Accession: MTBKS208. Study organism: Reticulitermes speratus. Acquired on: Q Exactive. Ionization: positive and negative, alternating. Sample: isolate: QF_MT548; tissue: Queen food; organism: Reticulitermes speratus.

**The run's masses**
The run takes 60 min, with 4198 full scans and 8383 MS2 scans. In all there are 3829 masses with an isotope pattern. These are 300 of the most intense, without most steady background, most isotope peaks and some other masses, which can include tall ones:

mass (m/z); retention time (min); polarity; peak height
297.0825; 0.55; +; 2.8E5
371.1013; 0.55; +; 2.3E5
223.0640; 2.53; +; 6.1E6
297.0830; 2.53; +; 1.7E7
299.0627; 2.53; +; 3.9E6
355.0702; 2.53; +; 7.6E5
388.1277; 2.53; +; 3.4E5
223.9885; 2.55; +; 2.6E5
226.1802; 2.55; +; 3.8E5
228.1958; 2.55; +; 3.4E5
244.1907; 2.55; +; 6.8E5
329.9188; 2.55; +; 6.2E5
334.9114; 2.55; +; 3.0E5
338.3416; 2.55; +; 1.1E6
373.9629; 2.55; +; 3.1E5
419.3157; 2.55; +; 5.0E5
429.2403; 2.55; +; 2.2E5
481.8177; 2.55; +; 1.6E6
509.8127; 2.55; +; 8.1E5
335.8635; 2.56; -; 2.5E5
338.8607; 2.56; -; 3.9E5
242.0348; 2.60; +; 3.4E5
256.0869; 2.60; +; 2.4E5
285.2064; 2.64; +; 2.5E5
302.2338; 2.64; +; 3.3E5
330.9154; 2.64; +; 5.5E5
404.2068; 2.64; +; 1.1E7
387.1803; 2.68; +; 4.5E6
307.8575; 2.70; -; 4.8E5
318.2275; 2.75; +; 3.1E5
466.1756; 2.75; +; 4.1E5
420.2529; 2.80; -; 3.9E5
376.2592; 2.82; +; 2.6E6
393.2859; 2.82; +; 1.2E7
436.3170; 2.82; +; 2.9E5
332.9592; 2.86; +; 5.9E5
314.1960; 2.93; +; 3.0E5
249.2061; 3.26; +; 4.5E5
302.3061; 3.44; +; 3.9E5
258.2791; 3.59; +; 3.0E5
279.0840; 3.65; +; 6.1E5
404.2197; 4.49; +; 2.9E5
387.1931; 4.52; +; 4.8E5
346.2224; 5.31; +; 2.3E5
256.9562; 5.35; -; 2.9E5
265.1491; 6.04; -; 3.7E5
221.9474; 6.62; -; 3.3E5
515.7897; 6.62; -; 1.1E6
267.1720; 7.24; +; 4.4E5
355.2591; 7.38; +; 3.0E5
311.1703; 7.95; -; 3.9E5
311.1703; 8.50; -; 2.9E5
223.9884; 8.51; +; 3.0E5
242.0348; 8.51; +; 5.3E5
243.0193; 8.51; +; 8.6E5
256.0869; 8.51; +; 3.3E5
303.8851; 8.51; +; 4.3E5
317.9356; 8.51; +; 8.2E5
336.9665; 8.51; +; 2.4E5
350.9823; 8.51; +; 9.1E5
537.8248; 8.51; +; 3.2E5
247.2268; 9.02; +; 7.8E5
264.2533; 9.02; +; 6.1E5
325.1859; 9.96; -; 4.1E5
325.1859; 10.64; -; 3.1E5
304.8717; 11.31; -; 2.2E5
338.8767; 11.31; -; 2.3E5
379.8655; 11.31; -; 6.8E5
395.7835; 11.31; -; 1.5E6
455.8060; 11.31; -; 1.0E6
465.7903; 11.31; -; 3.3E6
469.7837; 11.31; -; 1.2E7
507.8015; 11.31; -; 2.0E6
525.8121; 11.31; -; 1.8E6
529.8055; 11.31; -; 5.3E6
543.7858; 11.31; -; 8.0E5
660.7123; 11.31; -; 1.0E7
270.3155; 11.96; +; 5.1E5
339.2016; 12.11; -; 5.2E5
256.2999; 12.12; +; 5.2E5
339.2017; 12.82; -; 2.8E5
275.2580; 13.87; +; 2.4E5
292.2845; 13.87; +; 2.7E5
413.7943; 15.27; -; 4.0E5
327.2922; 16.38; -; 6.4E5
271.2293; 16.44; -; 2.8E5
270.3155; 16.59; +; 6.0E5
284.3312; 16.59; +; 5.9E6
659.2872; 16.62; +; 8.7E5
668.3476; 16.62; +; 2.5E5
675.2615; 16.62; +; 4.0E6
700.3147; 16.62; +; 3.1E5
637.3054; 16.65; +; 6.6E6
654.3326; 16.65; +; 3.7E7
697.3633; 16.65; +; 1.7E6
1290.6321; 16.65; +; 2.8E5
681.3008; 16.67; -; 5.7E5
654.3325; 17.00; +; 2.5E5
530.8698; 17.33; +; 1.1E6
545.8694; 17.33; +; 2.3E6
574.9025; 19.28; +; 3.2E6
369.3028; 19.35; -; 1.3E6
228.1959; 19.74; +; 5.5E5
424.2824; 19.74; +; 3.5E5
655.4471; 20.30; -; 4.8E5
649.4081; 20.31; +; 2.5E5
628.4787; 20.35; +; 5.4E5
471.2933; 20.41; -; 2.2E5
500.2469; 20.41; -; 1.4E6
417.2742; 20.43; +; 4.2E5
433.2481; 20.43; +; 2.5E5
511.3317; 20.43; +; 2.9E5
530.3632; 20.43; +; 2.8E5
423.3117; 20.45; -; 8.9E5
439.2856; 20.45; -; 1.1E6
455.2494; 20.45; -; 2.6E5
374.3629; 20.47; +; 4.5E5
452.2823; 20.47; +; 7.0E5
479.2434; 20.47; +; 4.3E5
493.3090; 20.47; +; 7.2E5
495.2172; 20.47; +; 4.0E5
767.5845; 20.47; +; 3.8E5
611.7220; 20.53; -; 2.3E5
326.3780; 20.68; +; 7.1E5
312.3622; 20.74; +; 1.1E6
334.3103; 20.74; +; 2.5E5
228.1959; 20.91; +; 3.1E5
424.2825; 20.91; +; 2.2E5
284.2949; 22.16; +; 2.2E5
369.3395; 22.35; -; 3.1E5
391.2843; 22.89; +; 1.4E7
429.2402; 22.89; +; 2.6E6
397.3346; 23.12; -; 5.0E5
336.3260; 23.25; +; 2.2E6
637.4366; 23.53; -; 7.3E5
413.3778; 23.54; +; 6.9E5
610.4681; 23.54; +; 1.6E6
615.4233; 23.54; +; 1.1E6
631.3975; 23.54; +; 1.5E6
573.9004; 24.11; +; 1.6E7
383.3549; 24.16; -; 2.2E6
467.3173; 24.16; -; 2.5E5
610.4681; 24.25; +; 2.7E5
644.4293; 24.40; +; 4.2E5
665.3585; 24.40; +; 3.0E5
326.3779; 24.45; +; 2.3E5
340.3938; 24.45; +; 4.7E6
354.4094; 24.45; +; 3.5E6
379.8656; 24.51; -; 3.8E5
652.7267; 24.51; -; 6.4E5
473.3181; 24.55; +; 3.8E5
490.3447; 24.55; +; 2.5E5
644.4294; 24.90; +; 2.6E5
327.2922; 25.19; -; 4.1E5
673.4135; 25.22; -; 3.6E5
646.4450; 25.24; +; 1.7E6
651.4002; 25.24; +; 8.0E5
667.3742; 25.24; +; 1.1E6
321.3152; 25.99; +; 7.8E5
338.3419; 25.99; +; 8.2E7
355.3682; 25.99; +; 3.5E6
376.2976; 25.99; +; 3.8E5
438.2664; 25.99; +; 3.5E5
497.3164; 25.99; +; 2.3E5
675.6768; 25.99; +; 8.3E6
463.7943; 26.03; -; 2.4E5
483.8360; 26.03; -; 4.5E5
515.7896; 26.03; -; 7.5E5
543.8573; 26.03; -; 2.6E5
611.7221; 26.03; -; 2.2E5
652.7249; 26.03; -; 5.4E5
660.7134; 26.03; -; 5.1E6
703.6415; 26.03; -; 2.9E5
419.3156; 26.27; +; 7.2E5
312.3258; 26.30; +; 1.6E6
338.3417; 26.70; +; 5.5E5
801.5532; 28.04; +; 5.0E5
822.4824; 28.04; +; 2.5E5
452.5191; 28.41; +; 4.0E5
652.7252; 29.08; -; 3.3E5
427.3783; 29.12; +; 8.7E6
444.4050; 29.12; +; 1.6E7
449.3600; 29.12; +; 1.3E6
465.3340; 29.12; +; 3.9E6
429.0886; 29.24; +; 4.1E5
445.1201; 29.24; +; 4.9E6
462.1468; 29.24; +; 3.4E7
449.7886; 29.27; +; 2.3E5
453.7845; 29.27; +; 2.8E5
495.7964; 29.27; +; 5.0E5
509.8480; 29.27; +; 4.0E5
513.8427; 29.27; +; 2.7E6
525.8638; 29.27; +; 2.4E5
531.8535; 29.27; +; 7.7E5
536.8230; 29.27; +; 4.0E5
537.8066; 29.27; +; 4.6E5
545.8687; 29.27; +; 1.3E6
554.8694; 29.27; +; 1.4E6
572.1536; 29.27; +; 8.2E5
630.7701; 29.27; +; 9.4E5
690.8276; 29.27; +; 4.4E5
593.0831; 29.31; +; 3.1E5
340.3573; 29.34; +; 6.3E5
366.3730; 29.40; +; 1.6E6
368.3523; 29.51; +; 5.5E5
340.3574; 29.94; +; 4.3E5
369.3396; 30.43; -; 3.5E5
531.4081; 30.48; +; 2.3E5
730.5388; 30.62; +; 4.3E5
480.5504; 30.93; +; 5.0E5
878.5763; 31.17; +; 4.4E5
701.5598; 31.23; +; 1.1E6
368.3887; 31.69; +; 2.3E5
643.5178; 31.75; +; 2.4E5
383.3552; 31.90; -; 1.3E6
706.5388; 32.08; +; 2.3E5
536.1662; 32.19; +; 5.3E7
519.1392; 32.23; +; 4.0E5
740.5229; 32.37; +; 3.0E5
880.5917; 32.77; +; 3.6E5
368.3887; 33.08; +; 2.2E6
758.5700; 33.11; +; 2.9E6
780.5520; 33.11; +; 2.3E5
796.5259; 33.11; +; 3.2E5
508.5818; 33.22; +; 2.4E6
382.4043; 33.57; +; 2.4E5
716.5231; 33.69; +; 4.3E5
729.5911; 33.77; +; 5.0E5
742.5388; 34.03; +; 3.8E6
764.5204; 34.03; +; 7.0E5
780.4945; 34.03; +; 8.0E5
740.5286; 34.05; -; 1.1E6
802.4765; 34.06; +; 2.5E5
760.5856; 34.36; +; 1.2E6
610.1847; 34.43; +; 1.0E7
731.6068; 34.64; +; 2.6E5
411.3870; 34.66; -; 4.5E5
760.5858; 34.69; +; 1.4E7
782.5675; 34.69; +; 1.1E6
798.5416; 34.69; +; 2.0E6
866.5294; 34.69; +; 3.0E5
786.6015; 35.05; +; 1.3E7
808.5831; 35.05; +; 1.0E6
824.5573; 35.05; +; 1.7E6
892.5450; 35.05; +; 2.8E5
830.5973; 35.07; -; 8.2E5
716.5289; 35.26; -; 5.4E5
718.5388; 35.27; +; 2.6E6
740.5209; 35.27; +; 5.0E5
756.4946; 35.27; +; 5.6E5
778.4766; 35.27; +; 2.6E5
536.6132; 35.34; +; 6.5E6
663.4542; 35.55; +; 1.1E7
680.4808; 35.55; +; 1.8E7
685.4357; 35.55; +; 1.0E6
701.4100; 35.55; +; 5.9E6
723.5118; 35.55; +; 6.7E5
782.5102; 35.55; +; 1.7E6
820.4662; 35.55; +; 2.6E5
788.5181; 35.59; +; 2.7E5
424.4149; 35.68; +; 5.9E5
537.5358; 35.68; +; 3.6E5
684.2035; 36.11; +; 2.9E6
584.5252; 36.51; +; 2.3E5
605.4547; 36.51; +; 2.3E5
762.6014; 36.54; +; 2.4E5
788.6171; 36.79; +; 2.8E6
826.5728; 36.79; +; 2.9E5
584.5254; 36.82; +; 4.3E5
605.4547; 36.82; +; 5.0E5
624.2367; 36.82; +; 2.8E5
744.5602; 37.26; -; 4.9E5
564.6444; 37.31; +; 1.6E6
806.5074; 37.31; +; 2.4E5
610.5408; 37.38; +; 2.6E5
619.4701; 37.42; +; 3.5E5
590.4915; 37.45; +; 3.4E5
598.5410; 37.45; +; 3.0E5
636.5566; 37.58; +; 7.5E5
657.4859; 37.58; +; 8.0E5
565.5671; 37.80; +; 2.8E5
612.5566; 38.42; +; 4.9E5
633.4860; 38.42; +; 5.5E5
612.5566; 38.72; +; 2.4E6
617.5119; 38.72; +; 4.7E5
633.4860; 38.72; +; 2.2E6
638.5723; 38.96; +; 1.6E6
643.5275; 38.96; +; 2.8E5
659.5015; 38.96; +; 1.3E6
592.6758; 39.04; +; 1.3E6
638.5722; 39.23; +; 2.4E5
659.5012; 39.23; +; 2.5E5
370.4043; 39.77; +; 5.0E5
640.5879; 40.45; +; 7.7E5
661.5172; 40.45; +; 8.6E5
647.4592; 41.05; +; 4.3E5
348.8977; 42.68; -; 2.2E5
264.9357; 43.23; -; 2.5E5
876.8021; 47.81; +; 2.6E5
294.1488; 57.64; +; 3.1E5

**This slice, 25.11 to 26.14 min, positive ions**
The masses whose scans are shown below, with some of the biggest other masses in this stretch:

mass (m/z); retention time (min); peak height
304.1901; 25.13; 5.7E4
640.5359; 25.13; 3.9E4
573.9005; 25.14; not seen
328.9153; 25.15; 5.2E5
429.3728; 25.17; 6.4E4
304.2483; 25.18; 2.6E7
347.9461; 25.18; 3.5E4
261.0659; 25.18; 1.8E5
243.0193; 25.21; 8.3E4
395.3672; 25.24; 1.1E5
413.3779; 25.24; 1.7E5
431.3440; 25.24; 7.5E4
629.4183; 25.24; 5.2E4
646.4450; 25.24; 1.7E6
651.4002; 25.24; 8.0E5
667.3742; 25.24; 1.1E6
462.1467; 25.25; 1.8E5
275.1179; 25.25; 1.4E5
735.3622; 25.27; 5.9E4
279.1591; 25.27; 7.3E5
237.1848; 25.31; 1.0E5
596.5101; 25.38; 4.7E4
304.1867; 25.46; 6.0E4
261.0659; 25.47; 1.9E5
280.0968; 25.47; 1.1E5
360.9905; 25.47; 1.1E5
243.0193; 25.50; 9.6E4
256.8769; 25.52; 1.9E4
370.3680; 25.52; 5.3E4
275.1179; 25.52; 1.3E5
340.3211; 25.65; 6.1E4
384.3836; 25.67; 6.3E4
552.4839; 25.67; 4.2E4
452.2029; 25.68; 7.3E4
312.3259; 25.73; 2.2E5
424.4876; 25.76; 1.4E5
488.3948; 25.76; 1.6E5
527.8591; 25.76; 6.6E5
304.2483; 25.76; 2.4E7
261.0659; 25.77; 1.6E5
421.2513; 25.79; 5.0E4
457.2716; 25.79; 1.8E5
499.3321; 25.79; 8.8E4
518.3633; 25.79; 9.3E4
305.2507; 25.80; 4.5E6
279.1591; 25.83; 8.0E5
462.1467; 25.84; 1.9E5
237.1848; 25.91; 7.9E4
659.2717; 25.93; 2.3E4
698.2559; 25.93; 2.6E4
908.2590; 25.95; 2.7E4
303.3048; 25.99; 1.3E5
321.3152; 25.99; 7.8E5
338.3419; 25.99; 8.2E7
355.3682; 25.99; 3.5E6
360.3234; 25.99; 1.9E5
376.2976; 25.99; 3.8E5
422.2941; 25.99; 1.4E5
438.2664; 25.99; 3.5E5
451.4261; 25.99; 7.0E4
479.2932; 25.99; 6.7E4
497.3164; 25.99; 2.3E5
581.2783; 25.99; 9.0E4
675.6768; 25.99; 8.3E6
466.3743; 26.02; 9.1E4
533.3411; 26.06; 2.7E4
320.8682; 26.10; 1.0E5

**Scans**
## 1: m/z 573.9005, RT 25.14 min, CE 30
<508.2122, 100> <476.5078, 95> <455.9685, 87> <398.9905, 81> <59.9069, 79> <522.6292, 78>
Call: Likely inorganic or metal-containing ion. Estimated probability 0.65.

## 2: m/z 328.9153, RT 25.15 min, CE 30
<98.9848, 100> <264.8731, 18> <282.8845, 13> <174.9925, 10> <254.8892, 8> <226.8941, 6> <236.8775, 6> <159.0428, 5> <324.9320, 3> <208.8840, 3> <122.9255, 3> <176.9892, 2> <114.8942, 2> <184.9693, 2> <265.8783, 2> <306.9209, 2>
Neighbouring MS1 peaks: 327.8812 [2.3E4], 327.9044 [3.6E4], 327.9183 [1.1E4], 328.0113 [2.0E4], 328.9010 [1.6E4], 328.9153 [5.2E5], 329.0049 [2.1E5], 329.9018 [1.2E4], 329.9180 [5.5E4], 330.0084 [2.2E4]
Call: Likely inorganic or metal-containing ion. Estimated probability 0.80.

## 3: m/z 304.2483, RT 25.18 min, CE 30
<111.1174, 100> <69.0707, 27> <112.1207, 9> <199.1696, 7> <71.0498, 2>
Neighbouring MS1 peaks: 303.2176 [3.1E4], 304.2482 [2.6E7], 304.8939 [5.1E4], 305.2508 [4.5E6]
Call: [M+NH4]+ of C16H30O4, probably 2,2,4-Trimethyl-1,3-pentadienol diisobutyrate, CC(C)C(=O)OCC(C)(C)C(OC(=O)C(C)C)C(C)C. Estimated probability 0.87. Class: Carboxylic acids and derivatives.
Possible structures for C16H30O4 [M+NH4]+ (probability):
0.87 2,2,4-Trimethyl-1,3-pentadienol diisobutyrate, CC(C)C(=O)OCC(C)(C)C(OC(=O)C(C)C)C(C)C
0.04 (3-butanoyloxy-2,2,4-trimethylpentyl) butanoate, CCCC(=O)OCC(C)(C)C(OC(=O)CCC)C(C)C
0.09 something else
Fragment ions:
199.1696 = C12H23O2+
111.1174 = C8H15+
69.0707 = C5H9+

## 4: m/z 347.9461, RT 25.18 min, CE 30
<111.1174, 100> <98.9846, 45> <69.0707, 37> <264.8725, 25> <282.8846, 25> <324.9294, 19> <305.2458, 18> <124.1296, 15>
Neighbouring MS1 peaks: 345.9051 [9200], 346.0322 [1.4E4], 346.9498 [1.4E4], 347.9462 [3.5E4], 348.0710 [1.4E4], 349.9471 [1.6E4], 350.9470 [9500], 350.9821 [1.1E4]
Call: Likely inorganic or metal-containing ion. Estimated probability 0.80.

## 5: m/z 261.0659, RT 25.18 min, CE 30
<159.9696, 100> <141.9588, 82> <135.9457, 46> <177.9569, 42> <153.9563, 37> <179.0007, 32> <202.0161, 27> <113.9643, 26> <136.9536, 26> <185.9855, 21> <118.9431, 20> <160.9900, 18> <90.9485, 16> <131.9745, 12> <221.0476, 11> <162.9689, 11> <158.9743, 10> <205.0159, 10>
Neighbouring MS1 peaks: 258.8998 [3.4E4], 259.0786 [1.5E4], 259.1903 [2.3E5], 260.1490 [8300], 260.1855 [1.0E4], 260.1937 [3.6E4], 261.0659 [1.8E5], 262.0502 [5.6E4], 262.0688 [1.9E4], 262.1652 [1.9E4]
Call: Reads as iron adduct ion (FeC9H19NO4+). Estimated probability 0.83.

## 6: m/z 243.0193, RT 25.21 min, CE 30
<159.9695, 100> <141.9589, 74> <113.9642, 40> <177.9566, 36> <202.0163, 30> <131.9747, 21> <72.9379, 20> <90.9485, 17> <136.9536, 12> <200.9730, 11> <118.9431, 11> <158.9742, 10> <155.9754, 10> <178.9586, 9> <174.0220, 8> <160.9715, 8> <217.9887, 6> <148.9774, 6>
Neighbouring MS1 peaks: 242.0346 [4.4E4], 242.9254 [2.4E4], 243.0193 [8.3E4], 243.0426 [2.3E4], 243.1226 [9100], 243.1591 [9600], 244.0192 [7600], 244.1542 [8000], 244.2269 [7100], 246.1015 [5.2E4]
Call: Likely inorganic or metal-containing ion. Estimated probability 0.80.

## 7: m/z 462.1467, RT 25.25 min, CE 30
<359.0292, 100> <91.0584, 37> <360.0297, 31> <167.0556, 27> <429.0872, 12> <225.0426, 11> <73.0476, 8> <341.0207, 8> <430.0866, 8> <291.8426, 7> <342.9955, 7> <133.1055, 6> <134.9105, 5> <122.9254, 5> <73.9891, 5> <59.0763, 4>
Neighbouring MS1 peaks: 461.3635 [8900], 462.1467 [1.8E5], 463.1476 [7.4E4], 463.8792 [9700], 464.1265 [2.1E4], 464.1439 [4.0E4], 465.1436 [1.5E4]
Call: Likely siloxane background ion. Estimated probability 0.95.

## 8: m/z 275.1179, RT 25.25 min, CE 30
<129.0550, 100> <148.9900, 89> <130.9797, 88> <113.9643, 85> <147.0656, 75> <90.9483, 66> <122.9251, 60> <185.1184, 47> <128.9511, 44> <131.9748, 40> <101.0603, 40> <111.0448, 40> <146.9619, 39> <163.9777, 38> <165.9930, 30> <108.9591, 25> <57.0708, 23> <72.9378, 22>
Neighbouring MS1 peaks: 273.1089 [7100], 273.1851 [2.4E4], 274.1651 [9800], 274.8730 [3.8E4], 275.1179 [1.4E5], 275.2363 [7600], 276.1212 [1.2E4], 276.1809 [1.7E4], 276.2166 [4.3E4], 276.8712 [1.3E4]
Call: Reads as iron adduct ion (FeC11H25NO3+). Estimated probability 0.91.

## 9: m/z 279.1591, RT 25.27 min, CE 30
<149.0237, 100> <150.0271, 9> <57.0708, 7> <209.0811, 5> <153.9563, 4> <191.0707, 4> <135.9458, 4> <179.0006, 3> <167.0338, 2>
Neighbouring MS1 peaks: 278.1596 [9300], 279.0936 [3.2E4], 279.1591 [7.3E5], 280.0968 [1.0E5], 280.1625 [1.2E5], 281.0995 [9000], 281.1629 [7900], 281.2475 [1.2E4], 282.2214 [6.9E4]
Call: [M+H]+ of C16H22O4; a weak lead is Dibutyl phthalate, CCCCOC(=O)c1ccccc1C(=O)OCCCC or something close to it. Estimated probability 0.54. Class: Benzene and substituted derivatives.
Fragment ions:
209.0811 = C11H13O4+ (C5H10 lost)
149.0237 = C8H5O3+
57.0708 = C4H9+

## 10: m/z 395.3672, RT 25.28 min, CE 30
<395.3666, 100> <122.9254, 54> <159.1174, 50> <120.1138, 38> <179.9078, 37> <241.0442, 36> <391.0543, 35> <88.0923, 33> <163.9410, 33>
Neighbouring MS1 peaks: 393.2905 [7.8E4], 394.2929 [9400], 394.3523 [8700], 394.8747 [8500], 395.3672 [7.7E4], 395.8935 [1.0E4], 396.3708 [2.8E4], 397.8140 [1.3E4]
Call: Ion formula probably C29H47+. This ion alone may not settle the call. Much of the strong signal is not assigned to this ion.

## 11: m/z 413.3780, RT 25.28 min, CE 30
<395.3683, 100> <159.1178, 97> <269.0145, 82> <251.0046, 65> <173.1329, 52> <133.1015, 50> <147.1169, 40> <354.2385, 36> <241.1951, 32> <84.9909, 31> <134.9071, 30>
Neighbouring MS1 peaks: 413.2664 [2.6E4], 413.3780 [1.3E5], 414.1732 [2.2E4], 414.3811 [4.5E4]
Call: The ion is C29H49O+. Estimated probability 0.92.
Fragment ions:
395.3683 = C29H47+ (H2O lost)
241.1951 = C18H25+
173.1329 = C13H17+
159.1178 = C12H15+
147.1169 = C11H15+
133.1015 = C10H13+

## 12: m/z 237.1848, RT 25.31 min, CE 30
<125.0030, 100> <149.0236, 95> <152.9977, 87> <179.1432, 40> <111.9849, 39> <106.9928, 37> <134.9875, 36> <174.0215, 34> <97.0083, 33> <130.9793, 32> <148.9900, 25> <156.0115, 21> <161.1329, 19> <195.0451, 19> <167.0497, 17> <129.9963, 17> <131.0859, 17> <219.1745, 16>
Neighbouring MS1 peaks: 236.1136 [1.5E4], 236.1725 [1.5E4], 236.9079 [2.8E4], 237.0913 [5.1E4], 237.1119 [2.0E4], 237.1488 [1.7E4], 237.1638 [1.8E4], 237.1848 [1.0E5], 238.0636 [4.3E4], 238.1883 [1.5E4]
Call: Ion formula probably C15H25O2+. This spectrum alone may not be enough to confirm it. Much of the strong signal is not assigned to this ion. The spectrum may be mixed.

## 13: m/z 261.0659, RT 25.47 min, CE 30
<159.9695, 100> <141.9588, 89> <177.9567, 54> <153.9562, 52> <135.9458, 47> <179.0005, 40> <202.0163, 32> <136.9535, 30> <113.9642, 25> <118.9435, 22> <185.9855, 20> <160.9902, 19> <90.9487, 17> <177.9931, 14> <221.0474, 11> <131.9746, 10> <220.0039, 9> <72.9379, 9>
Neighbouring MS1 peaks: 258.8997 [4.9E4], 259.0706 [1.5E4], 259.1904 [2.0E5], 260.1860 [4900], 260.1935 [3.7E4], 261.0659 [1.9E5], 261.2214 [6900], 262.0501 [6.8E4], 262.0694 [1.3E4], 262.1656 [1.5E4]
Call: Reads as iron adduct ion (FeC9H19NO4+). Estimated probability 0.83.

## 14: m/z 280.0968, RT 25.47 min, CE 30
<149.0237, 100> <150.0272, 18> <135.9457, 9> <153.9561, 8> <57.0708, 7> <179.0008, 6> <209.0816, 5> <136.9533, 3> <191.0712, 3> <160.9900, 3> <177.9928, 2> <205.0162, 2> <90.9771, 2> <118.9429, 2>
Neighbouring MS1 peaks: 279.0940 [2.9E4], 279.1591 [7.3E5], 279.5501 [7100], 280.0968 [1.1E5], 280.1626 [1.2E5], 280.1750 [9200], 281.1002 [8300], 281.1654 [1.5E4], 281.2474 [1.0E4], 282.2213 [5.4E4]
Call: Ranked ion formulas (unconfirmed): C17H14NO3+ 0.60. Top candidate: [M+H]+ of C17H13NO3. The spectrum may be mixed.

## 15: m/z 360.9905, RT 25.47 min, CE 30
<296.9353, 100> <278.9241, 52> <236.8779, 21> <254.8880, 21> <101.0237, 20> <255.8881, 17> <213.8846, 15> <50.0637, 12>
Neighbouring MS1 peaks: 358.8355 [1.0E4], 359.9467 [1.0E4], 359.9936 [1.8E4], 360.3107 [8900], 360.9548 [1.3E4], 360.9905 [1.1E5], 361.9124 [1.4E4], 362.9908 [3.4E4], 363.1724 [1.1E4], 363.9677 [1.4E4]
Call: Likely inorganic or metal-containing ion. Estimated probability 0.80.

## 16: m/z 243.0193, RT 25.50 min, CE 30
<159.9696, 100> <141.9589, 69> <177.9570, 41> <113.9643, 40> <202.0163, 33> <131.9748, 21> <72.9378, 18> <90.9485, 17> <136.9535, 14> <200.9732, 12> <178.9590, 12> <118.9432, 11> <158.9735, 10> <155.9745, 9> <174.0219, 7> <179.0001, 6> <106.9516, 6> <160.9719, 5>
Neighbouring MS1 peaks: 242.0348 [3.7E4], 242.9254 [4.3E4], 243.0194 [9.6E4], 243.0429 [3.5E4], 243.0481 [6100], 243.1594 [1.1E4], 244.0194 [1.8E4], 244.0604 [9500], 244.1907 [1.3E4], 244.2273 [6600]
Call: Likely inorganic or metal-containing ion. Estimated probability 0.80.

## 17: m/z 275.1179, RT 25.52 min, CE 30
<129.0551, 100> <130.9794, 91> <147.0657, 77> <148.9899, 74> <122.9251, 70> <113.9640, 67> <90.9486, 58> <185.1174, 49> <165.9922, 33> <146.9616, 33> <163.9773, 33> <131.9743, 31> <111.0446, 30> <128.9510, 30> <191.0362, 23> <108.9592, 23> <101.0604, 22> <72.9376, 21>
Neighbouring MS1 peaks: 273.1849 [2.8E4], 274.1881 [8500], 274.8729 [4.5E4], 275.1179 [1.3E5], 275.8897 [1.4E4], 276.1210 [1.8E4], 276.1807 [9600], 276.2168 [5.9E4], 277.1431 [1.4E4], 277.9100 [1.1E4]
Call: Reads as iron adduct ion (FeC11H25NO3+). Estimated probability 0.91.

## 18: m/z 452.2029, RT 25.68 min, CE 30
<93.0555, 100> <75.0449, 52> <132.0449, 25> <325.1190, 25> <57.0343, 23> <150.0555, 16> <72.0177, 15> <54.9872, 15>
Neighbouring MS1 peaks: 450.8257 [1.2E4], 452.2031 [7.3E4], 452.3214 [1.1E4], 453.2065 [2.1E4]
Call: Ion C21H30N3O8+, likely [M+NH4]+ of C21H26N2O8; structure open. Estimated probability 0.88. Class: Benzene and substituted derivatives. This scan alone may not settle the call.
Possible structures for C21H26N2O8 [M+NH4]+ (probability):
0.17 O=C(Nc1ccc(Cc2ccc(NC(=O)OCC(O)CO)cc2)cc1)OCC(O)CO (in silico)
0.05 O=C(Nc1ccc(Cc2ccc(NC(=O)OC(CO)CO)cc2)cc1)OC(CO)CO
0.78 something else
Fragment ions:
325.1190 = C18H17N2O4+
150.0555 = C8H8NO2+
132.0449 = C8H6NO+
93.0555 = C3H9O3+
75.0449 = C3H7O2+
57.0343 = C3H5O+

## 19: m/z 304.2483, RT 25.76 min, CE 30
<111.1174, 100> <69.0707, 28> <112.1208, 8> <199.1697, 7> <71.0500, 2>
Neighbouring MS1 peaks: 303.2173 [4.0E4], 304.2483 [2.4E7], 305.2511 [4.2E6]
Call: [M+NH4]+ of C16H30O4, probably 2,2,4-Trimethyl-1,3-pentadienol diisobutyrate, CC(C)C(=O)OCC(C)(C)C(OC(=O)C(C)C)C(C)C. Estimated probability 0.87. Class: Carboxylic acids and derivatives.
Possible structures for C16H30O4 [M+NH4]+ (probability):
0.87 2,2,4-Trimethyl-1,3-pentadienol diisobutyrate, CC(C)C(=O)OCC(C)(C)C(OC(=O)C(C)C)C(C)C
0.04 (3-butanoyloxy-2,2,4-trimethylpentyl) butanoate, CCCC(=O)OCC(C)(C)C(OC(=O)CCC)C(C)C
0.09 something else
Fragment ions:
199.1697 = C12H23O2+
111.1174 = C8H15+
69.0707 = C5H9+

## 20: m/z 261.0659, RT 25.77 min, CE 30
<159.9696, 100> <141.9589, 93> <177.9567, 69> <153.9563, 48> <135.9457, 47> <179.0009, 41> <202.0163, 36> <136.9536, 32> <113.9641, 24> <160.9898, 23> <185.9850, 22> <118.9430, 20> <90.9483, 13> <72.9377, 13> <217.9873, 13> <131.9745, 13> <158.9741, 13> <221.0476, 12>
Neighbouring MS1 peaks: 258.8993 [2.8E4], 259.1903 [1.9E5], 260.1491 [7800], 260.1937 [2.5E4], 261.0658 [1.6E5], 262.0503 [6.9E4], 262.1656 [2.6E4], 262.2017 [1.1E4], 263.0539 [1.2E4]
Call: Reads as iron adduct ion (FeC9H19NO4+). Estimated probability 0.83.

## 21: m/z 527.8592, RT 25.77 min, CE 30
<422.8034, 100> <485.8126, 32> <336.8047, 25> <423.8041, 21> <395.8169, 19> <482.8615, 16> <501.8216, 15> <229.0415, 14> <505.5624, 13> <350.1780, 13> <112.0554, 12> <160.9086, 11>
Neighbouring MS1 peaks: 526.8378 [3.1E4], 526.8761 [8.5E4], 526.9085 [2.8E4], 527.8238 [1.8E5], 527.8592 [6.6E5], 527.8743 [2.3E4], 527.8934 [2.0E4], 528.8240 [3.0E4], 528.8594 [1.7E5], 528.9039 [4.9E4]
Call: Likely inorganic or metal-containing ion. Estimated probability 0.80.

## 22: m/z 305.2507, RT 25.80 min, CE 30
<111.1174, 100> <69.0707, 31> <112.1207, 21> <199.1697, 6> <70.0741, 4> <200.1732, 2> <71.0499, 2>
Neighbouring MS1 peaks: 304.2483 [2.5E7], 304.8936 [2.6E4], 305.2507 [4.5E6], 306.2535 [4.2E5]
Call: [M+NH4]+ of C16H30O4; best candidate, uncertain: 2,2,4-Trimethyl-1,3-pentadienol diisobutyrate, CC(C)C(=O)OCC(C)(C)C(OC(=O)C(C)C)C(C)C. The selected precursor is its M+1 isotope peak. Estimated probability 0.65.

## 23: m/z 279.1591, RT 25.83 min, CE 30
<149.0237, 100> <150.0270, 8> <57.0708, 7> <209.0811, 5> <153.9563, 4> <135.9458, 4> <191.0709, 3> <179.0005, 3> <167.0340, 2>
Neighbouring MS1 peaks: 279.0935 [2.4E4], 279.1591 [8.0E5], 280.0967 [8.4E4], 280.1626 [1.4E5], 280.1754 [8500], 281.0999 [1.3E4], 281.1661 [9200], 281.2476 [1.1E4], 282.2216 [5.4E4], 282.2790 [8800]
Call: [M+H]+ of C16H22O4; a weak lead is Dibutyl phthalate, CCCCOC(=O)c1ccccc1C(=O)OCCCC or something close to it. Estimated probability 0.55. Class: Benzene and substituted derivatives.
Fragment ions:
209.0811 = C11H13O4+ (C5H10 lost)
149.0237 = C8H5O3+
57.0708 = C4H9+

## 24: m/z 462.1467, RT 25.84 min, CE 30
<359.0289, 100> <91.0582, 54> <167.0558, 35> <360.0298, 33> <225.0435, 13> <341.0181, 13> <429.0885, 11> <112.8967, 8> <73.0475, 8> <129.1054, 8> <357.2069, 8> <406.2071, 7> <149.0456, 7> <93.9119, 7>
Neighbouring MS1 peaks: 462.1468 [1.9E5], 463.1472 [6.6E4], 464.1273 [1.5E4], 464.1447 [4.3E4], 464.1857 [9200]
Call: Likely siloxane background ion. Estimated probability 0.95.

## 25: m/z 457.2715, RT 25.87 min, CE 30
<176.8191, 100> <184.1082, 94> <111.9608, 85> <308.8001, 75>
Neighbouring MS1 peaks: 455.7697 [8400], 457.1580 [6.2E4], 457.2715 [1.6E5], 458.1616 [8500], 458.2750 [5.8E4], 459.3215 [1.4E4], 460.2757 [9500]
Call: The ion is C26H42KO4+. This ion alone may not settle the call.

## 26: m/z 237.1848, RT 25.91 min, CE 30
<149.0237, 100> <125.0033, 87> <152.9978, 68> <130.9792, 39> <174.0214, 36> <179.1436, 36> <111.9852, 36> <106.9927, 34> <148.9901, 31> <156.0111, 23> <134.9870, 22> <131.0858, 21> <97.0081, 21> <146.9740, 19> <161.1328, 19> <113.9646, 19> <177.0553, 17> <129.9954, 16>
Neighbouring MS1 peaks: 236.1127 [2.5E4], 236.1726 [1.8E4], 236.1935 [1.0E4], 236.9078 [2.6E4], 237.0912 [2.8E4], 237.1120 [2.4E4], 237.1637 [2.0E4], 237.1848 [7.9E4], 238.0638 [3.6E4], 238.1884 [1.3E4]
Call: The ion is C15H25O2+. This scan alone may not settle the call. Much of the strong signal is not assigned to this ion. The spectrum may be mixed.

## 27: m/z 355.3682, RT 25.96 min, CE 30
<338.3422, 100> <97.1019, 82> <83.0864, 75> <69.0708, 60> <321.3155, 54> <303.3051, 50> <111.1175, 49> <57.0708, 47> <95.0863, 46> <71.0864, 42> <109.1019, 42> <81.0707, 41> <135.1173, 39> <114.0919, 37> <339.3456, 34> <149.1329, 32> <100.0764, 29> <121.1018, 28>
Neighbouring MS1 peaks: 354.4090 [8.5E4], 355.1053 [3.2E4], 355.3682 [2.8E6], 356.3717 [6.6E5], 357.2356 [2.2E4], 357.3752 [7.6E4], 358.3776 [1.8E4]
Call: Tentatively the lipid FA 22:1 amide (C22H43NO, [M+NH4]+). Estimated probability 0.85.
Fragment ions:
338.3422 = C22H44NO+ (NH3 lost)
149.1329 = C11H17+
135.1173 = C10H15+
121.1018 = C9H13+
114.0919 = C6H12NO+
111.1175 = C8H15+
109.1019 = C8H13+
100.0764 = C5H10NO+
97.1019 = C7H13+
95.0863 = C7H11+
83.0864 = C6H11+
81.0707 = C6H9+
71.0864 = C5H11+
69.0708 = C5H9+
57.0708 = C4H9+

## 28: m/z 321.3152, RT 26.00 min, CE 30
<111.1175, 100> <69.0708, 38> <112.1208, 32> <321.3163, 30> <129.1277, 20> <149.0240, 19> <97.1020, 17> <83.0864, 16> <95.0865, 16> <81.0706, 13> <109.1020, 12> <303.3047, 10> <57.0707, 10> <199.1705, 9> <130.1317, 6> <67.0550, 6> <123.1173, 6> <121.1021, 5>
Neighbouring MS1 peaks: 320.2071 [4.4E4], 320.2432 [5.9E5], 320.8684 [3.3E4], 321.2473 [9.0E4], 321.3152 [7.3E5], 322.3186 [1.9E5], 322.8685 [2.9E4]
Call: Comes out with scan 27, and the two masses fit one molecule, C22H43NO, as [M+NH4]+ there and [M+H-NH3]+ here. So this ion is probably C22H41O+.
Fragment ions:
321.3163 = C22H41O+ (precursor)
303.3047 = C22H39+ (H2O lost)
129.1277 = C8H17O+
123.1173 = C9H15+
121.1021 = C9H13+
111.1175 = C8H15+
109.1020 = C8H13+
97.1020 = C7H13+
95.0865 = C7H11+
83.0864 = C6H11+
81.0706 = C6H9+
69.0708 = C5H9+
67.0550 = C5H7+
57.0707 = C4H9+

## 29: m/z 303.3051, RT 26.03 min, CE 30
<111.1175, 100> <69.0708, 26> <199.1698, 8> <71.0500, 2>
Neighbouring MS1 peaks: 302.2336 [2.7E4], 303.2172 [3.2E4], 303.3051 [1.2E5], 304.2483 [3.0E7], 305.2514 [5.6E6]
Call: Ion formula probably C22H39+. Possibly formed in the source. Estimated probability 0.88.
Fragment ions:
111.1175 = C8H15+
69.0708 = C5H9+

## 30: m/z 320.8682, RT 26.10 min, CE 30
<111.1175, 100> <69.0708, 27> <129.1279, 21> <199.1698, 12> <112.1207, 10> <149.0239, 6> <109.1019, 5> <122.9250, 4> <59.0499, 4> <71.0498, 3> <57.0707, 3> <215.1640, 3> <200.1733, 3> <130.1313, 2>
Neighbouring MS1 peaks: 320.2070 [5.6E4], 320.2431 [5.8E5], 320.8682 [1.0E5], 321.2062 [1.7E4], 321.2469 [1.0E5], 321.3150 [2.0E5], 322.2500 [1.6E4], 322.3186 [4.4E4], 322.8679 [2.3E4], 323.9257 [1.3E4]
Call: No confident match or formula. The spectrum may be mixed.

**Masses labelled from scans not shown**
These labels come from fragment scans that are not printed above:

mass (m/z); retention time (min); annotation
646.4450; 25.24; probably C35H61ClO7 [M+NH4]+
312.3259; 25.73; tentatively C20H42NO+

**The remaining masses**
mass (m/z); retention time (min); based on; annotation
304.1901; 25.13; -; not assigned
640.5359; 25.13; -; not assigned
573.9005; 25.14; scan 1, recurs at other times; probably an inorganic or metal-containing ion (not in the survey scan, so doubtful) (perhaps background, or a peak's tail)
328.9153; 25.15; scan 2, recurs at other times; probably an inorganic or metal-containing ion (perhaps background, or a peak's tail)
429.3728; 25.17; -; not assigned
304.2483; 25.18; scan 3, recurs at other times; likely 2,2,4-Trimethyl-1,3-pentadienol diisobutyrate, C16H30O4 [M+NH4]+, usually a lab contaminant (perhaps background, or a peak's tail)
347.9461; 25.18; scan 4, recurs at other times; probably an inorganic or metal-containing ion (perhaps background, or a peak's tail)
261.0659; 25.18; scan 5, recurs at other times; probably an iron adduct ion (perhaps background, or a peak's tail)
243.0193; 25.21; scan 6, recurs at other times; probably an inorganic or metal-containing ion (perhaps background, or a peak's tail)
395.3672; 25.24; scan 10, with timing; C29H47+, probably an in-source fragment of the molecule that gives 413.3779 (C29H49O+)
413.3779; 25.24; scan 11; C29H49O+
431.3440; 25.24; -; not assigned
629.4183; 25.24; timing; probably [M+H]+ of the molecule that gives 646.4450 (C35H61ClO7)
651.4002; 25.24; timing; probably [M+Na]+ of the molecule that gives 646.4450 (C35H61ClO7)
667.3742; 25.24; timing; probably [M+K]+ of the molecule that gives 646.4450 (C35H61ClO7)
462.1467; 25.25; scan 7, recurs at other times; probably a siloxane background ion (perhaps background, or a peak's tail)
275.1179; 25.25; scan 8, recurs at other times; probably an iron adduct ion (perhaps background, or a peak's tail)
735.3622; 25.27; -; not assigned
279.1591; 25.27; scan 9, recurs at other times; tentatively Dibutyl phthalate or an isomer, C16H22O4 [M+H]+, usually a lab contaminant (perhaps background, or a peak's tail)
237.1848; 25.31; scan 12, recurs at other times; tentatively C15H25O2+ (the spectrum may be mixed) (perhaps background, or a peak's tail)
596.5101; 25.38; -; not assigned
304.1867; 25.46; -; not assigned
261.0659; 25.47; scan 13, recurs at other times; probably an iron adduct ion (perhaps background, or a peak's tail)
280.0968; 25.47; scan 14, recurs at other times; not assigned (perhaps background, or a peak's tail)
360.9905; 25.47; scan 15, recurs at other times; probably an inorganic or metal-containing ion (perhaps background, or a peak's tail)
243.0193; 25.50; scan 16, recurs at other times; probably an inorganic or metal-containing ion (perhaps background, or a peak's tail)
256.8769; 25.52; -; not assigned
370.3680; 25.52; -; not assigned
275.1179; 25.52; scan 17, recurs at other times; probably an iron adduct ion (perhaps background, or a peak's tail)
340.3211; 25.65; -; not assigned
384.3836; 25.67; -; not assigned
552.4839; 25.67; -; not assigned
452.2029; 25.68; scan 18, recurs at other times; probably C21H26N2O8 [M+NH4]+ (perhaps background, or a peak's tail)
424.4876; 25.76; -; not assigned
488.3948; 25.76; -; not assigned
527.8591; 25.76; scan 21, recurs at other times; probably an inorganic or metal-containing ion (perhaps background, or a peak's tail)
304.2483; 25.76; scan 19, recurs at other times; likely 2,2,4-Trimethyl-1,3-pentadienol diisobutyrate, C16H30O4 [M+NH4]+, usually a lab contaminant (perhaps background, or a peak's tail)
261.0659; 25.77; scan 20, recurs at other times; probably an iron adduct ion (perhaps background, or a peak's tail)
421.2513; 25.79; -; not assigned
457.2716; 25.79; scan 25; probably C26H42KO4+
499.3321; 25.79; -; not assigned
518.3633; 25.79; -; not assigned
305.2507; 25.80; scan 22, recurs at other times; perhaps an isotope peak of C16H34NO4+ (perhaps background, or a peak's tail)
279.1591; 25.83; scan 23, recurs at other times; tentatively Dibutyl phthalate or an isomer, C16H22O4 [M+H]+, usually a lab contaminant (perhaps background, or a peak's tail)
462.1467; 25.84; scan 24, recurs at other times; probably a siloxane background ion (perhaps background, or a peak's tail)
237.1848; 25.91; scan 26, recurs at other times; probably C15H25O2+ (the spectrum may be mixed) (perhaps background, or a peak's tail)
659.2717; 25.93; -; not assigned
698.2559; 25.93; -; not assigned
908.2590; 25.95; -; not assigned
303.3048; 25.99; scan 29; tentatively C22H39+
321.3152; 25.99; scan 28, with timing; probably [M+H-NH3]+ of the molecule that gives 355.3682 (tentatively FA 22:1 amide), usually a lab contaminant
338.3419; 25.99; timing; probably [M+H]+ of the molecule that gives 355.3682 (tentatively FA 22:1 amide), usually a lab contaminant
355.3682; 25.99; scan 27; tentatively FA 22:1 amide, C22H43NO [M+NH4]+, usually a lab contaminant
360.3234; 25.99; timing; probably [M+Na]+ of the molecule that gives 355.3682 (tentatively FA 22:1 amide), usually a lab contaminant
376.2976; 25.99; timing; probably [M+K]+ of the molecule that gives 355.3682 (tentatively FA 22:1 amide), usually a lab contaminant
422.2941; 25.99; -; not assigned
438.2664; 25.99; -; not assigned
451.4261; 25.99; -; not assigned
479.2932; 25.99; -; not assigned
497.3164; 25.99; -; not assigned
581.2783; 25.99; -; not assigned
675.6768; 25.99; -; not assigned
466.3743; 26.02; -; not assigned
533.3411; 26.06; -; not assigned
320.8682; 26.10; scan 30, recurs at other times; not assigned (perhaps background, or a peak's tail)

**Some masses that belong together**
- At 25.24 min, 4 masses probably come from one molecule, C35H61ClO7: 646.4450 [M+NH4]+, 629.4183 [M+H]+, 651.4002 [M+Na]+ and 667.3742 [M+K]+.
- At 25.99 min, 5 masses probably come from one molecule, tentatively FA 22:1 amide (C22H43NO), usually a lab contaminant: 355.3682 [M+NH4]+, 338.3419 [M+H]+, 360.3234 [M+Na]+, 376.2976 [M+K]+ and 321.3152 [M+H-NH3]+.